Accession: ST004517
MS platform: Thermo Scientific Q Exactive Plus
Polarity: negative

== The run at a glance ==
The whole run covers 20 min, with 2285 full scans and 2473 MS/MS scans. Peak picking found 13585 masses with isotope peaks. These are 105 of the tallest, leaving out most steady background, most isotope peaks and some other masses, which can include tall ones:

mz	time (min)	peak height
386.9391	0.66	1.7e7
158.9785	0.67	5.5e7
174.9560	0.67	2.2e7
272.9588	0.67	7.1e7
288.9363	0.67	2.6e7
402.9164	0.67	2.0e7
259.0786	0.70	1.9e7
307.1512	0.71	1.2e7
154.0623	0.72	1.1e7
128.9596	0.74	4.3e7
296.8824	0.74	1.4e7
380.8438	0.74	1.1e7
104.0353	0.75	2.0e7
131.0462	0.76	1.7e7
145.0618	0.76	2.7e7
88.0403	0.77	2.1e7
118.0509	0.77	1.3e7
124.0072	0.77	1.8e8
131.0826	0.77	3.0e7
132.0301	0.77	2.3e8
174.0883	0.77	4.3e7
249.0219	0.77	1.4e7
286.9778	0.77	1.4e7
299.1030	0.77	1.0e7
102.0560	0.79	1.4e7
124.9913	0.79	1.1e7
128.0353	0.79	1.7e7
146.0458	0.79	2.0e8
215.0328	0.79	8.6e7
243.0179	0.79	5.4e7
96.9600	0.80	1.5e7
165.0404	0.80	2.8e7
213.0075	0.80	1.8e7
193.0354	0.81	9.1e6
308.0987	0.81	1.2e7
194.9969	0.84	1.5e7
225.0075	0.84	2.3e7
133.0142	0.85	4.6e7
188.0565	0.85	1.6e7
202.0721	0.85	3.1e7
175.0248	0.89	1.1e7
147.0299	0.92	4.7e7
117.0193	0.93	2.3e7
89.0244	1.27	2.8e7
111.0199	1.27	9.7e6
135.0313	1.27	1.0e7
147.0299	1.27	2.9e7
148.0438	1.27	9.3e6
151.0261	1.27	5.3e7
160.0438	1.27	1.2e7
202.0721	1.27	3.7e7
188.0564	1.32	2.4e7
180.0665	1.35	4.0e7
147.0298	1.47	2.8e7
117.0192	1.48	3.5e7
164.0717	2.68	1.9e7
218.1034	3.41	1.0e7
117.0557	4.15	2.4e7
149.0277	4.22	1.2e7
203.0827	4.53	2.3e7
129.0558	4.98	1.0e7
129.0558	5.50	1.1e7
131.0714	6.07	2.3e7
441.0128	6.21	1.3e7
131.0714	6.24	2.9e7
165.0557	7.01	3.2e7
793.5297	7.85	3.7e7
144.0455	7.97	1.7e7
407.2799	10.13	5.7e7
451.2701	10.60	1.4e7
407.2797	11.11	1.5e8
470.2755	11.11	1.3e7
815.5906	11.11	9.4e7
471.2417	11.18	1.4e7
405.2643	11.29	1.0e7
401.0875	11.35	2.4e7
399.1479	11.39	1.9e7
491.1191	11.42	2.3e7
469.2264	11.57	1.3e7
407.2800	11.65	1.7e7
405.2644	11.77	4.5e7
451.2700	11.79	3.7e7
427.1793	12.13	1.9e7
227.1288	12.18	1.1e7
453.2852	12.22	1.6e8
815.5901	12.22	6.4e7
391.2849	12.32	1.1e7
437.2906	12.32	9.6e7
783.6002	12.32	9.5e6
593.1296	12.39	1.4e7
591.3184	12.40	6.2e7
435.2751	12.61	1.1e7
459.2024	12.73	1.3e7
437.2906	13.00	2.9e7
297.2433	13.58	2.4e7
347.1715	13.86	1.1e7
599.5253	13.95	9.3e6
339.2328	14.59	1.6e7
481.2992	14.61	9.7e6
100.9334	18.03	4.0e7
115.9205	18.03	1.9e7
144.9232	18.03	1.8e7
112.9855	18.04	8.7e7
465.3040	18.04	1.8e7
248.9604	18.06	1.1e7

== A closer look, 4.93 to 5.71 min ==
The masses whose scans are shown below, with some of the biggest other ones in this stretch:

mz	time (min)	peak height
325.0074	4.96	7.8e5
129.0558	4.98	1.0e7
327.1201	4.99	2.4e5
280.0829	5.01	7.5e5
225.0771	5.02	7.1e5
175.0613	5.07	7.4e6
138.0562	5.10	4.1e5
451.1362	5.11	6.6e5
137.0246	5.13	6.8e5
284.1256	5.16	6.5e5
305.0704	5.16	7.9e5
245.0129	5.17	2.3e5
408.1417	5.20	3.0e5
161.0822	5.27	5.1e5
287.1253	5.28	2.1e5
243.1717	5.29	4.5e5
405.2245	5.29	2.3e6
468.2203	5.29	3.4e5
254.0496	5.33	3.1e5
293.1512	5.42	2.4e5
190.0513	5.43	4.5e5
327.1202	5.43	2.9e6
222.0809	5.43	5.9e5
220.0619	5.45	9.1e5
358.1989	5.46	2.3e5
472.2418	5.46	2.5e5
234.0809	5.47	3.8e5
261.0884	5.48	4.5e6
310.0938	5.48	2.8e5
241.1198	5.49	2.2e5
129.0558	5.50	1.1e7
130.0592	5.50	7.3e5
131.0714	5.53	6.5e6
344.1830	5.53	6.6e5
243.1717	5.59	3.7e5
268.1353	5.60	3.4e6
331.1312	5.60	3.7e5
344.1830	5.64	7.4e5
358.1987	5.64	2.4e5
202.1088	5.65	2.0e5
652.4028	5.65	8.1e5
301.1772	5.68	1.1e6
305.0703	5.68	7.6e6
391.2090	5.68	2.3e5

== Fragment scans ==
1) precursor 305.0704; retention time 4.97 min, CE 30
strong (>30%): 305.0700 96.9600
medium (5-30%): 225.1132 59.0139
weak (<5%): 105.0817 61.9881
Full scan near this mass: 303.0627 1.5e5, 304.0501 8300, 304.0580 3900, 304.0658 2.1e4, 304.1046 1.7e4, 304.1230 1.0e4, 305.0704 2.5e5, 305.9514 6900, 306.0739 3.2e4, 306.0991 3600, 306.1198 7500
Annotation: C12H17O7S-; most likely C12H18O7S as [M-H]-. No structure assigned.
Peaks: 59.0139: C2H3O2-; 96.9600: HO4S-; 225.1132: C12H17O4- loss of SO3; 305.0700: C12H17O7S- (precursor)

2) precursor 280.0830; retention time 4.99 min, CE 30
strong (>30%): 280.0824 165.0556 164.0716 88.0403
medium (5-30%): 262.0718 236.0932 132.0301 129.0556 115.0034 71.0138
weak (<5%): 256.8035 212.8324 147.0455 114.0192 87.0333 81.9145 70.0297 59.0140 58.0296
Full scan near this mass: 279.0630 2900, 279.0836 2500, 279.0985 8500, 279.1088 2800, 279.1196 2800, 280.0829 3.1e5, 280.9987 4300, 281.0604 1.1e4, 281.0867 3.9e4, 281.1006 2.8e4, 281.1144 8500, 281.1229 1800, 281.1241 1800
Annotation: Composition C13H14NO6-; not identified further. Likely class: Carboxylic acids and derivatives.
Peaks: 58.0296: C2H4NO-; 71.0138: C3H3O2-; 88.0403: C3H6NO2-; 115.0034: C4H3O4-; 129.0556: C6H9O3-; 132.0301: C4H6NO4-; 147.0455: C9H7O2-; 164.0716: C9H10NO2-; 165.0556: C9H9O3-; 236.0932: C12H14NO4- loss of CO2; 262.0718: C13H12NO5- loss of H2O; 280.0824: C13H14NO6- (precursor)

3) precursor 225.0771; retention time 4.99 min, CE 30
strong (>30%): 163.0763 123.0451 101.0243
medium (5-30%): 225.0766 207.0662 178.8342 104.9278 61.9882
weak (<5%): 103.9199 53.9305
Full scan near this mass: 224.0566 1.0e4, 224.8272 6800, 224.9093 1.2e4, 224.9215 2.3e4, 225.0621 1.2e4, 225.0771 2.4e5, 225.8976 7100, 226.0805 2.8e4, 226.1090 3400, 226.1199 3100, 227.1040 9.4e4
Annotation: Composition C11H13O5-; not identified further.
Peaks: 101.0243: C4H5O3-; 123.0451: C7H7O2-; 163.0763: C10H11O2- loss of CH2O3; 207.0662: C11H11O4- loss of H2O; 225.0766: C11H13O5- (precursor)

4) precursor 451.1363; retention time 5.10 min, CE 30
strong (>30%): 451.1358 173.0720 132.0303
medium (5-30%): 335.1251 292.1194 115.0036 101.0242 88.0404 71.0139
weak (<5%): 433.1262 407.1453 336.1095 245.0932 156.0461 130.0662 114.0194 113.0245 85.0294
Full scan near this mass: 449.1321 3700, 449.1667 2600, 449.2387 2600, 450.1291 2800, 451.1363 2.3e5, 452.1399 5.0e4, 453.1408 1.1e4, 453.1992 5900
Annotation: C20H23N2O10-; most likely C20H24N2O10 as [M-H]-. No structure assigned.
Candidates for C20H24N2O10 [M-H]-, with the chance of each: 0.22 O=C(O)CC(NC(=O)Cc1cn(C2OC(CO)C(O)C(O)C2O)c2ccccc12)C(=O)O (in silico); 0.78 none of these
Peaks: 71.0139: C3H3O2-; 88.0404: C3H6NO2-; 101.0242: C4H5O3-; 115.0036: C4H3O4-; 132.0303: C4H6NO4-; 156.0461: C10H6NO-; 173.0720: C10H9N2O-; 245.0932: C13H13N2O3-; 292.1194: C15H18NO5-; 335.1251: C16H19N2O6-; 336.1095: C16H18NO7-; 407.1453: C19H23N2O8- loss of CO2; 451.1358: C20H23N2O10- (precursor)

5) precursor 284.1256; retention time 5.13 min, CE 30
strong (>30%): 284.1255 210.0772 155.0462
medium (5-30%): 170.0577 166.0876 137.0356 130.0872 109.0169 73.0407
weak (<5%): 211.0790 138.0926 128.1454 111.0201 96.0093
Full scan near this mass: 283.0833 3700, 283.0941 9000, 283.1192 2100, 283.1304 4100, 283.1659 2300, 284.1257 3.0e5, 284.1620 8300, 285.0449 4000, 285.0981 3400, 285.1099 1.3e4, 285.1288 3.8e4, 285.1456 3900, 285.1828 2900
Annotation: Best ion formula, uncertain: C12H18N3O5-.
Peaks: 73.0407: C2H5N2O-; 96.0093: C4H2NO2-; 109.0169: C5H3NO2-•; 130.0872: C6H12NO2-; 137.0356: C6H5N2O2-; 138.0926: C8H12NO-; 155.0462: C6H7N2O3-; 166.0876: C9H12NO2-; 170.0577: C6H8N3O3-; 210.0772: C10H12NO4- loss of C2H6N2O; 284.1255: C12H18N3O5- (precursor)

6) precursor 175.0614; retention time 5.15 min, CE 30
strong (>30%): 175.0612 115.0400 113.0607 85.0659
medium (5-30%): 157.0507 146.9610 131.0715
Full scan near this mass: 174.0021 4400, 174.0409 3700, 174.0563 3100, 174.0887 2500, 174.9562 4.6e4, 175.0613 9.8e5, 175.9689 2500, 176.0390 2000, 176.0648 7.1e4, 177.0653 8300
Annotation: Putatively 2-Isopropylmalic acid (C7H12O5, [M-H]-): CC(C)C(O)(CC(=O)O)C(=O)O. Class: Lipids and lipid-like molecules > Fatty Acyls.
Peaks: 85.0659: C5H9O- loss of C2H2O4; 113.0607: C6H9O2- loss of CH2O3; 115.0400: C5H7O3- loss of C2H4O2; 131.0715: C6H11O3- loss of CO2; 157.0507: C7H9O4- loss of H2O; 175.0612: C7H11O5- (precursor)

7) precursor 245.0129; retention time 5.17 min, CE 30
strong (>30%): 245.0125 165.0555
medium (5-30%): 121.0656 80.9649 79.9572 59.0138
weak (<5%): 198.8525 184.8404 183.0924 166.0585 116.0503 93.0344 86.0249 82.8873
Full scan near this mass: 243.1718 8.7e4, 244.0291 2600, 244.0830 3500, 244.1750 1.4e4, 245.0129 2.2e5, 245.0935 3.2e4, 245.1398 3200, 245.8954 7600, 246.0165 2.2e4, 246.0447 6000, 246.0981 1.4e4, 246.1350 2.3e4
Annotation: C9H9O6S-; most likely C9H10O6S as [M-H]-. No structure assigned.
Candidates for C9H10O6S [M-H]-, with the chance of each: 0.13 2-[4-(sulfooxy)phenyl]propanoic acid, CC(C(=O)O)c1ccc(OS(=O)(=O)O)cc1; 0.12 3-[4-(sulfooxy)phenyl]propanoic acid, O=C(O)CCc1ccc(OS(=O)(=O)O)cc1; 0.11 3-(3-Hydroxyphenyl)propionic acid sulfate, O=C(O)CCc1cccc(OS(=O)(=O)O)c1; 0.64 none of these
Peaks: 59.0138: C2H3O2-; 80.9649: HO3S-; 93.0344: C6H5O-; 121.0656: C8H9O-; 165.0555: C9H9O3- loss of SO3; 245.0125: C9H9O6S- (precursor)

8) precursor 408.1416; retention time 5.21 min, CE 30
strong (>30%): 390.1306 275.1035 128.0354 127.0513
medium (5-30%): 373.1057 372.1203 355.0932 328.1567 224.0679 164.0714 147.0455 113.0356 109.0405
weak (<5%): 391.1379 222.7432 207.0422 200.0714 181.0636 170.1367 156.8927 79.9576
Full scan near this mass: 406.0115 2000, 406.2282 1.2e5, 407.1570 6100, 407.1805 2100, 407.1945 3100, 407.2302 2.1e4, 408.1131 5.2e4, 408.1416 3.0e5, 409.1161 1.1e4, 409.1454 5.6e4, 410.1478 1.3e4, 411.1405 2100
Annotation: C18H22N3O8-; most likely C18H23N3O8 as [M-H]-. No structure assigned.
Candidates for C18H23N3O8 [M-H]-, with the chance of each: 0.49 Asp-Glu-Phe, NC(CC(=O)O)C(=O)NC(CCC(=O)O)C(=O)NC(Cc1ccccc1)C(=O)O; 0.51 none of these
Peaks: 109.0405: C5H5N2O-; 113.0356: C4H5N2O2-; 127.0513: C5H7N2O2-; 128.0354: C5H6NO3-; 147.0455: C9H7O2-; 164.0714: C9H10NO2-; 224.0679: C9H10N3O4-; 275.1035: C14H15N2O4-; 355.0932: C18H15N2O6- loss of 2 H2O + NH3; 372.1203: C18H18N3O6- loss of 2 H2O; 390.1306: C18H20N3O7- loss of H2O

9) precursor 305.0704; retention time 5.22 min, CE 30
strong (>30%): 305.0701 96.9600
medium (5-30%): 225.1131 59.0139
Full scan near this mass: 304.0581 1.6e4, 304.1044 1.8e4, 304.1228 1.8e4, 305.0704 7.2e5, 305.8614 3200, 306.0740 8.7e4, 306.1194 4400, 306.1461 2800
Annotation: C12H17O7S-; most likely C12H18O7S as [M-H]-. No structure assigned.
Peaks: 59.0139: C2H3O2-; 96.9600: HO4S-; 225.1131: C12H17O4- loss of SO3; 305.0701: C12H17O7S- (precursor)

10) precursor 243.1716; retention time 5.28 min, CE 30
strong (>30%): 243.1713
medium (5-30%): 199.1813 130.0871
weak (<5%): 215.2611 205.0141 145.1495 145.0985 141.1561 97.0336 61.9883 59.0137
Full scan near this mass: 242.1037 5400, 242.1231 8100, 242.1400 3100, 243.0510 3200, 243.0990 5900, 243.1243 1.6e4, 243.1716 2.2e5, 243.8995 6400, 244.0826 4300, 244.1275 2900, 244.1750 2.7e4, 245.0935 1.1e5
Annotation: Composition C12H23N2O3-; not identified further. Likely class: Carboxylic acids and derivatives.
Peaks: 59.0137: C2H3O2-; 130.0871: C6H12NO2-; 145.0985: C6H13N2O2- loss of C6H10O; 199.1813: C11H23N2O- loss of CO2; 243.1713: C12H23N2O3- (precursor)

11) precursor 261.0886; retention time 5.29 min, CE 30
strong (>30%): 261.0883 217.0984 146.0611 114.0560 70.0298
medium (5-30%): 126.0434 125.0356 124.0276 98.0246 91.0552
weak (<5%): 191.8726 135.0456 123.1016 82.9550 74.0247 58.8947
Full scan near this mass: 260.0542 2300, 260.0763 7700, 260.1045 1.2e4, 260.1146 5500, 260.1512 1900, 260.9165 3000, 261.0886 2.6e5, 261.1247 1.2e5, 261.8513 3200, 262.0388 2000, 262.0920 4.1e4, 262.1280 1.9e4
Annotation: Composition C13H13N2O4-; not identified further. Likely class: Carboxylic acids and derivatives.
Peaks: 70.0298: C3H4NO-; 91.0552: C7H7-; 98.0246: C4H4NO2-; 114.0560: C5H8NO2-; 125.0356: C5H5N2O2-; 126.0434: C5H6N2O2-•; 135.0456: C8H7O2-; 146.0611: C9H8NO-; 217.0984: C12H13N2O2- loss of CO2; 261.0883: C13H13N2O4- (precursor)

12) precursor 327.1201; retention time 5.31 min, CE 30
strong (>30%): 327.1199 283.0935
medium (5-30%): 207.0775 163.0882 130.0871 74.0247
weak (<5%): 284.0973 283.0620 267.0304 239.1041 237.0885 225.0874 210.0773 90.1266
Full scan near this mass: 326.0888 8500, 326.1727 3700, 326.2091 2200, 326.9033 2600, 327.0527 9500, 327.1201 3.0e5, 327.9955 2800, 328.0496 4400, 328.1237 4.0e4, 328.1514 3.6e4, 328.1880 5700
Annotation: C14H19N2O7-; most likely C14H20N2O7 as [M-H]-. No structure assigned. Likely class: Carboxylic acids and derivatives.
Candidates for C14H20N2O7 [M-H]-, with the chance of each: 0.23 COC1=C(NC(C(=O)O)C(C)O)CC(CO)=CC1=NCC(=O)O; 0.77 none of these
Peaks: 74.0247: C2H4NO2-; 130.0871: C6H12NO2-; 163.0882: C9H11N2O-; 207.0775: C10H11N2O3-; 210.0773: C10H12NO4-; 237.0885: C11H13N2O4- loss of C3H6O3; 239.1041: C11H15N2O4- loss of C3H4O3; 283.0935: C12H15N2O6- loss of C2H4O; 327.1199: C14H19N2O7- (precursor)

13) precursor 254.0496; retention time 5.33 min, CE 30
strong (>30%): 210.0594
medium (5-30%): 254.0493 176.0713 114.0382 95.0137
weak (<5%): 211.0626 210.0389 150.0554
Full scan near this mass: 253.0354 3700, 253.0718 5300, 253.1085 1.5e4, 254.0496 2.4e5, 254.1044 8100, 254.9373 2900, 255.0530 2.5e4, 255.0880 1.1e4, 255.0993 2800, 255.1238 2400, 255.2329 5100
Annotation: C11H12NO4S-; most likely C11H13NO4S as [M-H]-. No structure assigned.
Candidates for C11H13NO4S [M-H]-, with the chance of each: 0.10 4-(furan-2-carbonylamino)thiane-4-carboxylic acid, O=C(NC1(C(=O)O)CCSCC1)c1ccco1; 0.04 CC1(C)SC(c2ccc(C=O)o2)NC1C(=O)O (in silico); 0.86 none of these
Peaks: 95.0137: C5H3O2-; 114.0382: C5H8NS-; 176.0713: C10H10NO2- loss of CH2O2S; 210.0594: C10H12NO2S- loss of CO2; 254.0493: C11H12NO4S- (precursor)

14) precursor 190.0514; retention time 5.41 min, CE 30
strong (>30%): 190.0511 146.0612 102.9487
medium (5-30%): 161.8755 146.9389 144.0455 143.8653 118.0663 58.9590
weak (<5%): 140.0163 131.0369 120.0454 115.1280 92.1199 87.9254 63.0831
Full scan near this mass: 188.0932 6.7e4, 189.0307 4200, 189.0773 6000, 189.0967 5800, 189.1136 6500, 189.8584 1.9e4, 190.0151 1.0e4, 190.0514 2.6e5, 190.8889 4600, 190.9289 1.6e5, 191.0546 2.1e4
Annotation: Composition C10H8NO3-; not identified further. Likely class: Indoles and derivatives.
Peaks: 118.0663: C8H8N- loss of C2O3; 144.0455: C9H6NO- loss of CH2O2; 146.0612: C9H8NO- loss of CO2; 190.0511: C10H8NO3- (precursor)

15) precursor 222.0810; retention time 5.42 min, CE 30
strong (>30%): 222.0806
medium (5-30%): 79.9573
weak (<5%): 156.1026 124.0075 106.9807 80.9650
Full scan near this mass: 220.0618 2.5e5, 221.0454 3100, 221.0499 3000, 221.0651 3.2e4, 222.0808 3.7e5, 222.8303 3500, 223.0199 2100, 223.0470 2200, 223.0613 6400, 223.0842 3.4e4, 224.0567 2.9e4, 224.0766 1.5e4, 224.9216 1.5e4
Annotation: C8H16NO4S-; most likely C8H17NO4S as [M-H]-. No structure assigned. Likely class: Fatty Acyls.
Candidates for C8H17NO4S [M-H]-, with the chance of each: 0.13 hexanoyltaurine, CCCCCC(=O)NCCS(=O)(=O)O; 0.87 none of these
Peaks: 80.9650: HO3S-; 106.9807: C2H3O3S-; 124.0075: C2H6NO3S- loss of C6H10O; 156.1026: C8H14NO2- loss of H2O2S; 222.0806: C8H16NO4S- (precursor)

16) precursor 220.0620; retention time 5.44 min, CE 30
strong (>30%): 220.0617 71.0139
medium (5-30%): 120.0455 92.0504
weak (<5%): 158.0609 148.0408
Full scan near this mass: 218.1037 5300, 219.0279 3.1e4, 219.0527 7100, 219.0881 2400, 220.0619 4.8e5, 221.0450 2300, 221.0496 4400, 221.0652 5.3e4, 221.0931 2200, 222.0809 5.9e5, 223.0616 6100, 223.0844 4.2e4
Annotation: Composition C11H10NO4-; not identified further.
Peaks: 71.0139: C3H3O2-; 92.0504: C6H6N-; 120.0455: C7H6NO-; 158.0609: C10H8NO- loss of CH2O3; 220.0617: C11H10NO4- (precursor)

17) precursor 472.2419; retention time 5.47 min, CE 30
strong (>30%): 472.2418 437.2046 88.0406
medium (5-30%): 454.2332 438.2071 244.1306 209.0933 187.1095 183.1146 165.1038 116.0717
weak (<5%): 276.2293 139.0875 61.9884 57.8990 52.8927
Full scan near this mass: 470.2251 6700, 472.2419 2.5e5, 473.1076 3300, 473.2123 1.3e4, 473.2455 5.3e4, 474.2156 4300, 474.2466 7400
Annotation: C20H34N5O8-; most likely C20H35N5O8 as [M-H]-. No structure assigned. Likely class: Polypeptides.
Peaks: 88.0406: C3H6NO2-; 116.0717: C5H10NO2-; 139.0875: C7H11N2O-; 165.1038: C9H13N2O-; 183.1146: C9H15N2O2-; 187.1095: C8H15N2O3-; 209.0933: C10H13N2O3-; 244.1306: C10H18N3O4-; 276.2293: C13H30N3O3-; 437.2046: C20H29N4O7- loss of H2O + NH3; 472.2418: C20H34N5O8- (precursor)

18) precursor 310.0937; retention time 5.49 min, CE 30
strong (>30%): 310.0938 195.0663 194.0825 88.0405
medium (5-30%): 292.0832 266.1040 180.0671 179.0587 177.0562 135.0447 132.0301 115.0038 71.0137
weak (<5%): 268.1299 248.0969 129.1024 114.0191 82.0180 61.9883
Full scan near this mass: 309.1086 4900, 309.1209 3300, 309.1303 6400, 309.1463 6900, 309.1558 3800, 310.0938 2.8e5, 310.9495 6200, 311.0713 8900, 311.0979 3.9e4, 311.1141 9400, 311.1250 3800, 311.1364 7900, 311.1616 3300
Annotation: C14H16NO7-; most likely C14H17NO7 as [M-H]-. No structure assigned. Likely class: Carboxylic acids and derivatives.
Candidates for C14H17NO7 [M-H]-, with the chance of each: 0.10 COc1ccc(CCC(=O)NC(CC(=O)O)C(=O)O)cc1O (in silico); 0.05 COc1cc(CCC(=O)NC(CC(=O)O)C(=O)O)ccc1O (in silico); 0.85 none of these
Peaks: 71.0137: C3H3O2-; 88.0405: C3H6NO2-; 114.0191: C4H4NO3-; 115.0038: C4H3O4-; 132.0301: C4H6NO4-; 135.0447: C8H7O2-; 177.0562: C10H9O3-; 179.0587: C9H9NO3-•; 180.0671: C9H10NO3-; 194.0825: C10H12NO3-; 195.0663: C10H11O4-; 266.1040: C13H16NO5- loss of CO2; 292.0832: C14H14NO6- loss of H2O; 310.0938: C14H16NO7- (precursor)

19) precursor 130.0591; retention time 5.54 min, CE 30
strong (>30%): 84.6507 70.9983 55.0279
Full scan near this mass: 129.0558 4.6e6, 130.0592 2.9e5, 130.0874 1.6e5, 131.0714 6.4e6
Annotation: Best ion formula, uncertain: C6H9O3-. What was isolated is the M+1 isotope of that ion.

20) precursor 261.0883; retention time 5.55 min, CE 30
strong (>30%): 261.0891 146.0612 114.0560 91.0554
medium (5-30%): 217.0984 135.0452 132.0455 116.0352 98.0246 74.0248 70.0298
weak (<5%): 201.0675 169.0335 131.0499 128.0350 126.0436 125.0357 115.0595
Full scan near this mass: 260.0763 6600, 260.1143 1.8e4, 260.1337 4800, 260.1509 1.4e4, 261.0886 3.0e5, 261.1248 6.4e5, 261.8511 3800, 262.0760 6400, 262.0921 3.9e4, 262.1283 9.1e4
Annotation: C13H13N2O4-; most likely C13H14N2O4 as [M-H]-. No structure assigned. Likely class: Carboxylic acids and derivatives.
Peaks: 70.0298: C3H4NO-; 74.0248: C2H4NO2-; 91.0554: C7H7-; 98.0246: C4H4NO2-; 114.0560: C5H8NO2-; 116.0352: C4H6NO3-; 125.0357: C5H5N2O2-; 132.0455: C8H6NO-; 135.0452: C8H7O2-; 146.0612: C9H8NO-; 217.0984: C12H13N2O2- loss of CO2; 261.0891: C13H13N2O4- (precursor)

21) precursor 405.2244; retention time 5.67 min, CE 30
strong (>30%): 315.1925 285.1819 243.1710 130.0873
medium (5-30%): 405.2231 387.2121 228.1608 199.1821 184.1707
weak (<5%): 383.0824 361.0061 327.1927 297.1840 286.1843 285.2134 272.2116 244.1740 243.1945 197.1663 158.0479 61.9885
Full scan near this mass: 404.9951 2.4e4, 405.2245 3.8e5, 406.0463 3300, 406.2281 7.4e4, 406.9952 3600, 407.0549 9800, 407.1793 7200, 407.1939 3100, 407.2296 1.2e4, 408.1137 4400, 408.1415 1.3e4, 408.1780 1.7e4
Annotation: Best ion formula, uncertain: C18H33N2O8-.
Peaks: 130.0873: C6H12NO2-; 184.1707: C11H22NO-; 199.1821: C11H23N2O-; 228.1608: C12H22NO3-; 243.1710: C12H23N2O3-; 285.1819: C14H25N2O4-; 315.1925: C15H27N2O5- loss of C3H6O3; 327.1927: C16H27N2O5- loss of C2H6O3; 387.2121: C18H31N2O7- loss of H2O; 405.2231: C18H33N2O8- (precursor)

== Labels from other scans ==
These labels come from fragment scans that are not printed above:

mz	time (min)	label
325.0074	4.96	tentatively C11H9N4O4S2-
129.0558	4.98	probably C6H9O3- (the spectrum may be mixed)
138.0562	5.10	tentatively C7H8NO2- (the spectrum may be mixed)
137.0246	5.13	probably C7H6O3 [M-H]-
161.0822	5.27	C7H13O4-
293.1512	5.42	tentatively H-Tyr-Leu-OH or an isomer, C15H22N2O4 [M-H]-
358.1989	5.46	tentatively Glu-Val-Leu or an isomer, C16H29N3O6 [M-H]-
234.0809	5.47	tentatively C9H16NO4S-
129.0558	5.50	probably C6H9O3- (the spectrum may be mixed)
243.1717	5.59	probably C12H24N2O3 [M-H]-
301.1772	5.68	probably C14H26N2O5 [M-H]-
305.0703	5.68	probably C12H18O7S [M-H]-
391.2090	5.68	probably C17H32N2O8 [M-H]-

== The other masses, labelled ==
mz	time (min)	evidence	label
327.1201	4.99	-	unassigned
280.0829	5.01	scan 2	C13H14NO6-
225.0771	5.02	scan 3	C11H13O5-
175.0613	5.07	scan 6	putatively 2-Isopropylmalic acid, C7H12O5 [M-H]-
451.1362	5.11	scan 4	probably C20H24N2O10 [M-H]-
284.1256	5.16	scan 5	tentatively C12H18N3O5-
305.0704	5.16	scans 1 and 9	probably C12H18O7S [M-H]-
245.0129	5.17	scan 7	probably C9H10O6S [M-H]-
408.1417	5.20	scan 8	probably C18H23N3O8 [M-H]-
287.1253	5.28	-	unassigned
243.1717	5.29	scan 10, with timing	C12H23N2O3-, probably an in-source fragment of the molecule that gives 405.2245 (tentatively C18H33N2O8-)
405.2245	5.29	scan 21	tentatively C18H33N2O8-
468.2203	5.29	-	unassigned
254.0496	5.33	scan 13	probably C11H13NO4S [M-H]-
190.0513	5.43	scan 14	C10H8NO3-
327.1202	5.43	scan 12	probably C14H20N2O7 [M-H]-
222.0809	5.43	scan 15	probably C8H17NO4S [M-H]-
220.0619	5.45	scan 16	C11H10NO4-
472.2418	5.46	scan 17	probably C20H35N5O8 [M-H]-
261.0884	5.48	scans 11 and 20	probably C13H14N2O4 [M-H]-
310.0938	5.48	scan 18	probably C14H17NO7 [M-H]-
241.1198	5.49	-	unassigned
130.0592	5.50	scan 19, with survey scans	probably an isotope peak of 129.0558
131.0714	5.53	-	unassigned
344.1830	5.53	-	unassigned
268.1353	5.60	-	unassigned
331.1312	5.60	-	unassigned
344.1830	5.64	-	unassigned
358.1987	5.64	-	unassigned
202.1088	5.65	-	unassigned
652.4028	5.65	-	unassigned